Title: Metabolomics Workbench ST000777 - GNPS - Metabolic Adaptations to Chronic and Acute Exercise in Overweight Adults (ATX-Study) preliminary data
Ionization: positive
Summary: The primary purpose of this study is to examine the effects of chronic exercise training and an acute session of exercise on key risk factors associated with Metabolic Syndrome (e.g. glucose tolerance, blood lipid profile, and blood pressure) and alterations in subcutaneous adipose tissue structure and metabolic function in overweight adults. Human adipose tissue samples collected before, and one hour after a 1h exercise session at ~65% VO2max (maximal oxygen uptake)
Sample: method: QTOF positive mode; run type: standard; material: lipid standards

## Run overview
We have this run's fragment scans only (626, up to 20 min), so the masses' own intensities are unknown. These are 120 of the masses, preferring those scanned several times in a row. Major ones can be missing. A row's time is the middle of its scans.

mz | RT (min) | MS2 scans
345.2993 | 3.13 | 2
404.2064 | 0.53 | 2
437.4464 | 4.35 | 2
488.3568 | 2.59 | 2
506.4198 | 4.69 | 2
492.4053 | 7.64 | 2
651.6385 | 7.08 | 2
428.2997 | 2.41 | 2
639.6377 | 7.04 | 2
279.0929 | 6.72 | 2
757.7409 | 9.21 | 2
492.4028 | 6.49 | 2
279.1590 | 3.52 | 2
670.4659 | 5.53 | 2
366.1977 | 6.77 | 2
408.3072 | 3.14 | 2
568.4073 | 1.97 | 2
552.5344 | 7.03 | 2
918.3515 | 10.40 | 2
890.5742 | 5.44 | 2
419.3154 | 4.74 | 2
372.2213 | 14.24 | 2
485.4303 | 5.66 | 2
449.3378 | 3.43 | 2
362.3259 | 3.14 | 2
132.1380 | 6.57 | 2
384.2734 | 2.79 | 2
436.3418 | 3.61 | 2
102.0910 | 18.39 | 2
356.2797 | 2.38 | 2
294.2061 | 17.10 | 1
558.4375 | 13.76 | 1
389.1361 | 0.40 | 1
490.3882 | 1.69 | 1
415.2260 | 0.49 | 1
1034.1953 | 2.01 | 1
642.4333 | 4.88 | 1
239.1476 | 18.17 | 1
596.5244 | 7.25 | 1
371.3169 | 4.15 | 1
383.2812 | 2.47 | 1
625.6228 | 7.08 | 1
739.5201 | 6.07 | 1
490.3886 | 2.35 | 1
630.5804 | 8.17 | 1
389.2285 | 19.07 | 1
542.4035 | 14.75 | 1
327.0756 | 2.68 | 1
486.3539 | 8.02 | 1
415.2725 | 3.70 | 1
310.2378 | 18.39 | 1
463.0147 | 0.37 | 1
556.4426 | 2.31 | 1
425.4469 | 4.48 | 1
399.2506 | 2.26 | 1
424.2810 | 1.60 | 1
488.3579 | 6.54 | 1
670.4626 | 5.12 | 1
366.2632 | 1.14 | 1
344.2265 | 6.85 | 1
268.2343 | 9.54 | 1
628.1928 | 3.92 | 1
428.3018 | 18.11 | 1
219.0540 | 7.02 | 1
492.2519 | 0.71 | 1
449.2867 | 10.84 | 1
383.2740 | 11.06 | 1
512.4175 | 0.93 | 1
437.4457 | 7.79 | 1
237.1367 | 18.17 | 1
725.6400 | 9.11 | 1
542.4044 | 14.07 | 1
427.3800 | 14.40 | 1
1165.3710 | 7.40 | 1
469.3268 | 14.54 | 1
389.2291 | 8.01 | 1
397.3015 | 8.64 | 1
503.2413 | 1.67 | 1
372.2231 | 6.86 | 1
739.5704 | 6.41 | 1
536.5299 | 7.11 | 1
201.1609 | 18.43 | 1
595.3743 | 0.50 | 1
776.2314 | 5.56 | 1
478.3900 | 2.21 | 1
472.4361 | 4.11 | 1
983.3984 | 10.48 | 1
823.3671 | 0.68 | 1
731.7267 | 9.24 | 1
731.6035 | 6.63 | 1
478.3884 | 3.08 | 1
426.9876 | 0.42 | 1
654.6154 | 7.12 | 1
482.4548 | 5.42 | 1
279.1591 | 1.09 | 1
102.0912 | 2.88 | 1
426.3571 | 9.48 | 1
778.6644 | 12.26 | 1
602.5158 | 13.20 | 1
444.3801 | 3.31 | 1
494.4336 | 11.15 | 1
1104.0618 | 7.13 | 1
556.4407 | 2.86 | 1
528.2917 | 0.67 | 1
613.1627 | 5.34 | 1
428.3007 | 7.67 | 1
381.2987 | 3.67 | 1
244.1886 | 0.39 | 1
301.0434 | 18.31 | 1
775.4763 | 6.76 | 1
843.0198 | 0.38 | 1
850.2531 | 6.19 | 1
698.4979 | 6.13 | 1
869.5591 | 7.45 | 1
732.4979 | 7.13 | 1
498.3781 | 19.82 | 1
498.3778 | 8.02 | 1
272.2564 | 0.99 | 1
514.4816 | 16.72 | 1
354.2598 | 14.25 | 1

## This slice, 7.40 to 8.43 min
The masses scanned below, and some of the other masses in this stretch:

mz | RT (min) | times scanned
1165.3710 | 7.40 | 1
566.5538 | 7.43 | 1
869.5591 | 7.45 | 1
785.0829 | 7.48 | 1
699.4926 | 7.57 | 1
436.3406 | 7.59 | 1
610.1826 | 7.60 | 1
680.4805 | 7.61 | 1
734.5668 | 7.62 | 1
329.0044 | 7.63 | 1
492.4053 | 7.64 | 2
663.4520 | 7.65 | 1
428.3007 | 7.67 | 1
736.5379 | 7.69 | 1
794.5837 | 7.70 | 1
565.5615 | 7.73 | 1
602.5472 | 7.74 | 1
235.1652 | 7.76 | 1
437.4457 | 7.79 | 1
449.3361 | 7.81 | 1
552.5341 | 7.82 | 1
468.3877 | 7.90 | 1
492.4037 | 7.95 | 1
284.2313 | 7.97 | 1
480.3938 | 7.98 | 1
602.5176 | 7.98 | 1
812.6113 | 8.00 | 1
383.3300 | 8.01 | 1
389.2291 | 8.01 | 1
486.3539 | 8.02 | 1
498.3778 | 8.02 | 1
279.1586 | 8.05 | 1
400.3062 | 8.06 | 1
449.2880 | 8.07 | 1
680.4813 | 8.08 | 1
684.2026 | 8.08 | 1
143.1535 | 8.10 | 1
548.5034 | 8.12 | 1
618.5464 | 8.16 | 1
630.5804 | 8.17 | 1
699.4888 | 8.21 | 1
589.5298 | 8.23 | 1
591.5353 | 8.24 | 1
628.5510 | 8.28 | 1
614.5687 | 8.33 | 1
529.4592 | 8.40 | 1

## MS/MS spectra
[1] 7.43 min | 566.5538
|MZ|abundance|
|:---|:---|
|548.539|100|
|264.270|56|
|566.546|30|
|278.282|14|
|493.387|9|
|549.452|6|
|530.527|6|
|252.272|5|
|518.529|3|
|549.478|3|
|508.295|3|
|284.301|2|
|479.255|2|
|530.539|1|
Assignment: Ion C36H72NO3+, likely [M+H]+ of C36H71NO3; structure open. Class: Sphingolipids.
Fragment ions: 264.270: C18H34N+; 530.527: C36H68NO+ (2 H2O lost); 548.539: C36H70NO2+ (H2O lost); 566.546: C36H72NO3+ (precursor)

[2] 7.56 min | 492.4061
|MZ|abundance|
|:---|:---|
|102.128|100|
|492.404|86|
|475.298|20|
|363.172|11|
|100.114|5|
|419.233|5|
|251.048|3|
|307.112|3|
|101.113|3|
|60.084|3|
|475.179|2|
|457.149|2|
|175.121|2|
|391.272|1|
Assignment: By mass alone: 102.128 C6H16N+. Tentative formulas, best first: C30H54NO4+, score 0.12. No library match.

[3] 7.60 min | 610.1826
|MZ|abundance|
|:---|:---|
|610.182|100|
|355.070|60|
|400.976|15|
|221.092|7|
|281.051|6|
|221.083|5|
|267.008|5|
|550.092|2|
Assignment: Reads as siloxane background ion.

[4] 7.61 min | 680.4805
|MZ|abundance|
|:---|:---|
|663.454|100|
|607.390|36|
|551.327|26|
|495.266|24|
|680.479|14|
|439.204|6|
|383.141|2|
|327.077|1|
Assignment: [M+NH4]+ of C42H63O4P; probably Tris(2,4-di-tert-butylphenyl)phosphate, CC(C)(C)c1ccc(OP(=O)(Oc2ccc(C(C)(C)C)cc2C(C)(C)C)Oc2ccc(C(C)(C)C)cc2C(C)(C)C)c(C(C)(C)C)c1 or a near isomer. Class: Organic phosphoric acids and derivatives.
Structure candidates for C42H63O4P [M+NH4]+, most likely first: Tris(2,4-di-tert-butylphenyl)phosphate, CC(C)(C)c1ccc(OP(=O)(Oc2ccc(C(C)(C)C)cc2C(C)(C)C)Oc2ccc(C(C)(C)C)cc2C(C)(C)C)c(C(C)(C)C)c1, p=0.44; tris(3,5-ditert-butylphenyl) phosphate, CC(C)(C)c1cc(OP(=O)(Oc2cc(C(C)(C)C)cc(C(C)(C)C)c2)Oc2cc(C(C)(C)C)cc(C(C)(C)C)c2)cc(C(C)(C)C)c1, p=0.04; none of these, p=0.52
Fragment ions: 439.204: C26H32O4P+; 495.266: C30H40O4P+; 551.327: C34H48O4P+; 607.390: C38H56O4P+ (C4H11N lost); 663.454: C42H64O4P+ (NH3 lost); 680.479: C42H67NO4P+ (precursor)

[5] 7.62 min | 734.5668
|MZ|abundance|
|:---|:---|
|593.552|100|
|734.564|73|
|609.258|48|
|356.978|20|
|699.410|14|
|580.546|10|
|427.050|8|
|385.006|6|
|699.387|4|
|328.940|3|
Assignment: Lipid: PE 35:0 (C40H80NO8P, [M+H]+).
Fragment ions: 593.552: C38H73O4+; 734.564: C40H81NO8P+ (precursor)

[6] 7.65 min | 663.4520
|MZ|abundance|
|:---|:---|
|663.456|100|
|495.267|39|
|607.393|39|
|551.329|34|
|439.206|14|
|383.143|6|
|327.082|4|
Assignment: Elutes with scan 4, and together they fit one molecule, C42H63O4P, as [M+NH4]+ there and [M+H]+ here. [M+H]+ of Tris(2,4-di-tert-butylphenyl)phosphate (C42H63O4P); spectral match. CC(C)(C)c1ccc(OP(=O)(Oc2ccc(C(C)(C)C)cc2C(C)(C)C)Oc2ccc(C(C)(C)C)cc2C(C)(C)C)c(C(C)(C)C)c1.
Fragment ions: 383.143: C22H24O4P+; 439.206: C26H32O4P+; 495.267: C30H40O4P+; 551.329: C34H48O4P+; 607.393: C38H56O4P+ (C4H8 lost); 663.456: C42H64O4P+ (precursor)

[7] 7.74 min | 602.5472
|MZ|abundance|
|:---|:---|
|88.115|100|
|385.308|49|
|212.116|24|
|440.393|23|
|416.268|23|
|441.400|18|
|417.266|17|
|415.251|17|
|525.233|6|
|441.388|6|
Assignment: Composition C37H73NNaO3+; not identified further. Another ion of the same compound would help confirm this.

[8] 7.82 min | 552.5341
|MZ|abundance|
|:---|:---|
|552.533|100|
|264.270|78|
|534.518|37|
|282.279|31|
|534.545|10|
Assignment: Ion C35H70NO3+, likely [M+H]+ of C35H69NO3; structure open. Class: Sphingolipids.
Fragment ions: 264.270: C18H34N+; 282.279: C18H36NO+; 552.533: C35H70NO3+ (precursor)

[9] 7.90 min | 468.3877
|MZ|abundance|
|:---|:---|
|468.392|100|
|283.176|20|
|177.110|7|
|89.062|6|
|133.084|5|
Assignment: Ion C24H54NO7+, likely [M+NH4]+ of C24H50O7; structure open. Class: Organooxygen compounds.
Structure candidates for C24H50O7 [M+NH4]+, most likely first: Hexaethylene glycol monododecyl ether, CCCCCCCCCCCCOCCOCCOCCOCCOCCOCCO, p=0.47; none of these, p=0.53
Fragment ions: 283.176: C12H27O7+; 468.392: C24H54NO7+ (precursor)

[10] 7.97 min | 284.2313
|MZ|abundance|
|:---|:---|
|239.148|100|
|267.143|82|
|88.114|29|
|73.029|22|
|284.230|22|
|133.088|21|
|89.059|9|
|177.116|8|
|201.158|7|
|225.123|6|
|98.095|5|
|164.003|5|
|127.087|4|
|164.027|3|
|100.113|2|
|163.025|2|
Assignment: By mass alone: 89.059 C4H9O2+, 73.029 C3H5O2+. No formula scored well. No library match.

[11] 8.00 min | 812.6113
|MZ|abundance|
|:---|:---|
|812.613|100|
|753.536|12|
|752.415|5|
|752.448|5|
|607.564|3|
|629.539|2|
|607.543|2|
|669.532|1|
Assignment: Tentative composition C44H88NNaO8P+.
Fragment ions: 753.536: C41H79NaO8P+ (C3H9N lost); 812.613: C44H88NNaO8P+ (precursor)

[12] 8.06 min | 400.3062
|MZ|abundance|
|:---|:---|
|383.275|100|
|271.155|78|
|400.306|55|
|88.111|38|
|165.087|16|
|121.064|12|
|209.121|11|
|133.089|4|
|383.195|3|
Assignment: Composition C22H42NO5+; not identified further.
Fragment ions: 121.064: C8H9O+; 271.155: C14H23O5+; 400.306: C22H42NO5+ (precursor)

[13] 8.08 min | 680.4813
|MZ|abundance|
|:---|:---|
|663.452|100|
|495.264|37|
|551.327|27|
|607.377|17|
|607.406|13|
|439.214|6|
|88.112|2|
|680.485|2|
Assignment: [M+NH4]+ of C42H63O4P; probably Tris(2,4-di-tert-butylphenyl)phosphate, CC(C)(C)c1ccc(OP(=O)(Oc2ccc(C(C)(C)C)cc2C(C)(C)C)Oc2ccc(C(C)(C)C)cc2C(C)(C)C)c(C(C)(C)C)c1 or a near isomer. Class: Organic phosphoric acids and derivatives.
Structure candidates for C42H63O4P [M+NH4]+, most likely first: Tris(2,4-di-tert-butylphenyl)phosphate, CC(C)(C)c1ccc(OP(=O)(Oc2ccc(C(C)(C)C)cc2C(C)(C)C)Oc2ccc(C(C)(C)C)cc2C(C)(C)C)c(C(C)(C)C)c1, p=0.35; none of these, p=0.65
Fragment ions: 495.264: C30H40O4P+; 551.327: C34H48O4P+; 663.452: C42H64O4P+ (NH3 lost); 680.485: C42H67NO4P+ (precursor)

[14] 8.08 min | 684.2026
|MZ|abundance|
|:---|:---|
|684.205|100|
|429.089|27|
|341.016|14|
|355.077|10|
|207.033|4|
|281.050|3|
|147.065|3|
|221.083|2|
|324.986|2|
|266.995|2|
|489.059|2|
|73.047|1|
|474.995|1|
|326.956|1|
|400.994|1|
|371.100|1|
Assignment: Reads as siloxane background ion.

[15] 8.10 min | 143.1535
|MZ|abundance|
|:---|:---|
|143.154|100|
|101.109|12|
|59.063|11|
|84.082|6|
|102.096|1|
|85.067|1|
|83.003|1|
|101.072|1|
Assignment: Tentative composition C8H19N2+. The call may need more than this one scan.

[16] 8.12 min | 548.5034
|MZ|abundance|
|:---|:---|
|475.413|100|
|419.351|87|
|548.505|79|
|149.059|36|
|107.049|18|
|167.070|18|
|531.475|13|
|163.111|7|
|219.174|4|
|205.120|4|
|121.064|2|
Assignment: [M+NH4]+ of C35H62O3; probably Irganox 1076, CCCCCCCCCCCCCCCCCCOC(=O)CCc1cc(C(C)(C)C)c(O)c(C(C)(C)C)c1 or a near isomer. Class: Fatty Acyls.
Structure candidates for C35H62O3 [M+NH4]+, most likely first: Irganox 1076, CCCCCCCCCCCCCCCCCCOC(=O)CCc1cc(C(C)(C)C)c(O)c(C(C)(C)C)c1, p=0.42; octadecyl 3-(2,3-ditert-butyl-4-hydroxyphenyl)propanoate, CCCCCCCCCCCCCCCCCCOC(=O)CCc1ccc(O)c(C(C)(C)C)c1C(C)(C)C, p=0.03; none of these, p=0.55
Fragment ions: 107.049: C7H7O+; 149.059: C9H9O2+; 163.111: C11H15O+; 167.070: C9H11O3+; 419.351: C27H47O3+; 475.413: C31H55O3+ (C4H11N lost); 531.475: C35H63O3+ (NH3 lost); 548.505: C35H66NO3+ (precursor)

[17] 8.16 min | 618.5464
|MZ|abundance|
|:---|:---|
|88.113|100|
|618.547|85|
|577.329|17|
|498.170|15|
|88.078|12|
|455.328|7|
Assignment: By mass alone: 88.113 C5H14N+. Tentative formulas, best first: C39H72NO4+, score 0.15. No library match.

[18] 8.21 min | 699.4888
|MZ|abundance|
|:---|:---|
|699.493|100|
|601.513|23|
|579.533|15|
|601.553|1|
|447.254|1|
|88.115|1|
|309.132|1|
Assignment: Tentative composition C39H72O8P+. A better scan would help confirm this.

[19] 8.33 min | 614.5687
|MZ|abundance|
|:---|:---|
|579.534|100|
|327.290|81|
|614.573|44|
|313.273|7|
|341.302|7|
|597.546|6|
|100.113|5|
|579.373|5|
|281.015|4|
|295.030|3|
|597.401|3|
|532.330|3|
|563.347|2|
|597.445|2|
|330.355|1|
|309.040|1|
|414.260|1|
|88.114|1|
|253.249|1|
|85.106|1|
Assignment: DG 17:0_17:0, C37H72O5, [M+NH4]+; diacylglycerol by its class-specific fragments.
Fragment ions: 100.113: C6H14N+; 313.273: C19H37O3+; 327.290: C20H39O3+; 579.534: C37H71O4+ (H2O + NH3 lost); 597.546: C37H73O5+ (NH3 lost); 614.573: C37H76NO5+ (precursor)

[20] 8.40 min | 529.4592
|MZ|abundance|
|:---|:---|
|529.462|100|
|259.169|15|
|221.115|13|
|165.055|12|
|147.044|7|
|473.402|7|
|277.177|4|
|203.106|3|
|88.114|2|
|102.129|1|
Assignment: [M+H]+ of C35H60O3; a weak lead is CCCCCCCCCCCCCCCCCCOC(=O)C=Cc1cc(C(C)(C)C)c(O)c(C(C)(C)C)c1 or something close to it.
Fragment ions: 147.044: C9H7O2+; 165.055: C9H9O3+; 203.106: C13H15O2+; 259.169: C17H23O2+; 473.402: C31H53O3+ (C4H8 lost); 529.462: C35H61O3+ (precursor)

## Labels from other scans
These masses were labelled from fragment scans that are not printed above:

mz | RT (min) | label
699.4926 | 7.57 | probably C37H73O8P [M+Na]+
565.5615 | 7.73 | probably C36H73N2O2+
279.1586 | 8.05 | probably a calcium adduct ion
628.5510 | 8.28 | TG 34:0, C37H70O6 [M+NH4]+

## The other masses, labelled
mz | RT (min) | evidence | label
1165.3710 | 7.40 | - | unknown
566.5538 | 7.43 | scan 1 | probably C36H71NO3 [M+H]+
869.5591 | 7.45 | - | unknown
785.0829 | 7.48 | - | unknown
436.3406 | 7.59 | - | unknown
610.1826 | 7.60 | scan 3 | probably a siloxane background ion
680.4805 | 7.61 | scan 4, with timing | probably [M+NH4]+ of the molecule that gives 663.4520 (putatively Tris(2,4-di-tert-butylphenyl)phosphate), usually a lab contaminant
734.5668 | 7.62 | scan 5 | PE 35:0, C40H80NO8P [M+H]+
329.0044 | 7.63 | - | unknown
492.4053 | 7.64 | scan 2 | unknown
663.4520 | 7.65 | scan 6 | putatively Tris(2,4-di-tert-butylphenyl)phosphate, C42H63O4P [M+H]+, usually a lab contaminant
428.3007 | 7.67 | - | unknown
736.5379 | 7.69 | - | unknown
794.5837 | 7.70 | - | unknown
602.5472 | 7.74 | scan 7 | probably C37H73NNaO3+
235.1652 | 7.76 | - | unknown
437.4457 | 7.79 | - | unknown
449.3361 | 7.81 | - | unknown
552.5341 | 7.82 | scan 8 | probably C35H69NO3 [M+H]+
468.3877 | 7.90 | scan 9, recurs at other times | probably C24H50O7 [M+NH4]+ (perhaps background, or a peak's tail)
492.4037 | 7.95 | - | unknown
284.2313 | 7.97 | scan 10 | unknown
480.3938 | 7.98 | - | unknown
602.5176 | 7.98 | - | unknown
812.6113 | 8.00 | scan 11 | tentatively C44H88NNaO8P+
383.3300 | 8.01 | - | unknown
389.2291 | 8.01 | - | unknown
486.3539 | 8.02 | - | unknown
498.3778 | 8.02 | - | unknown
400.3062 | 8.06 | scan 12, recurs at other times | C22H42NO5+ (perhaps background, or a peak's tail)
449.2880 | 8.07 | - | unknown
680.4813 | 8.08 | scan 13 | likely Tris(2,4-di-tert-butylphenyl)phosphate or an isomer, C42H63O4P [M+NH4]+, usually a lab contaminant
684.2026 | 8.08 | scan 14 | probably a siloxane background ion
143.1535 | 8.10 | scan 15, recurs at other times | tentatively C8H19N2+ (perhaps background, or a peak's tail)
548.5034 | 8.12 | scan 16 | likely Irganox 1076 or an isomer, C35H62O3 [M+NH4]+, usually a lab contaminant
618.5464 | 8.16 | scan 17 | unknown
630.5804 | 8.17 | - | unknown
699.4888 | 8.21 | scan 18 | tentatively C39H72O8P+
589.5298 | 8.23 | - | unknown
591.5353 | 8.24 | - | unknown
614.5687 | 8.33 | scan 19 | DG 17:0_17:0, C37H72O5 [M+NH4]+
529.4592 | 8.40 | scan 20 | tentatively CCCCCCCCCCCCCCCCCCOC(=O)C=Cc1cc(C(C)(C)C)c(O)c(C(C)(C)C)c1 or an isomer, C35H60O3 [M+H]+, usually a lab contaminant

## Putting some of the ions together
- At 7.65 min, 2 masses probably come from one molecule, putatively Tris(2,4-di-tert-butylphenyl)phosphate (C42H63O4P), usually a lab contaminant: 663.4520 [M+H]+ and 680.4805 [M+NH4]+.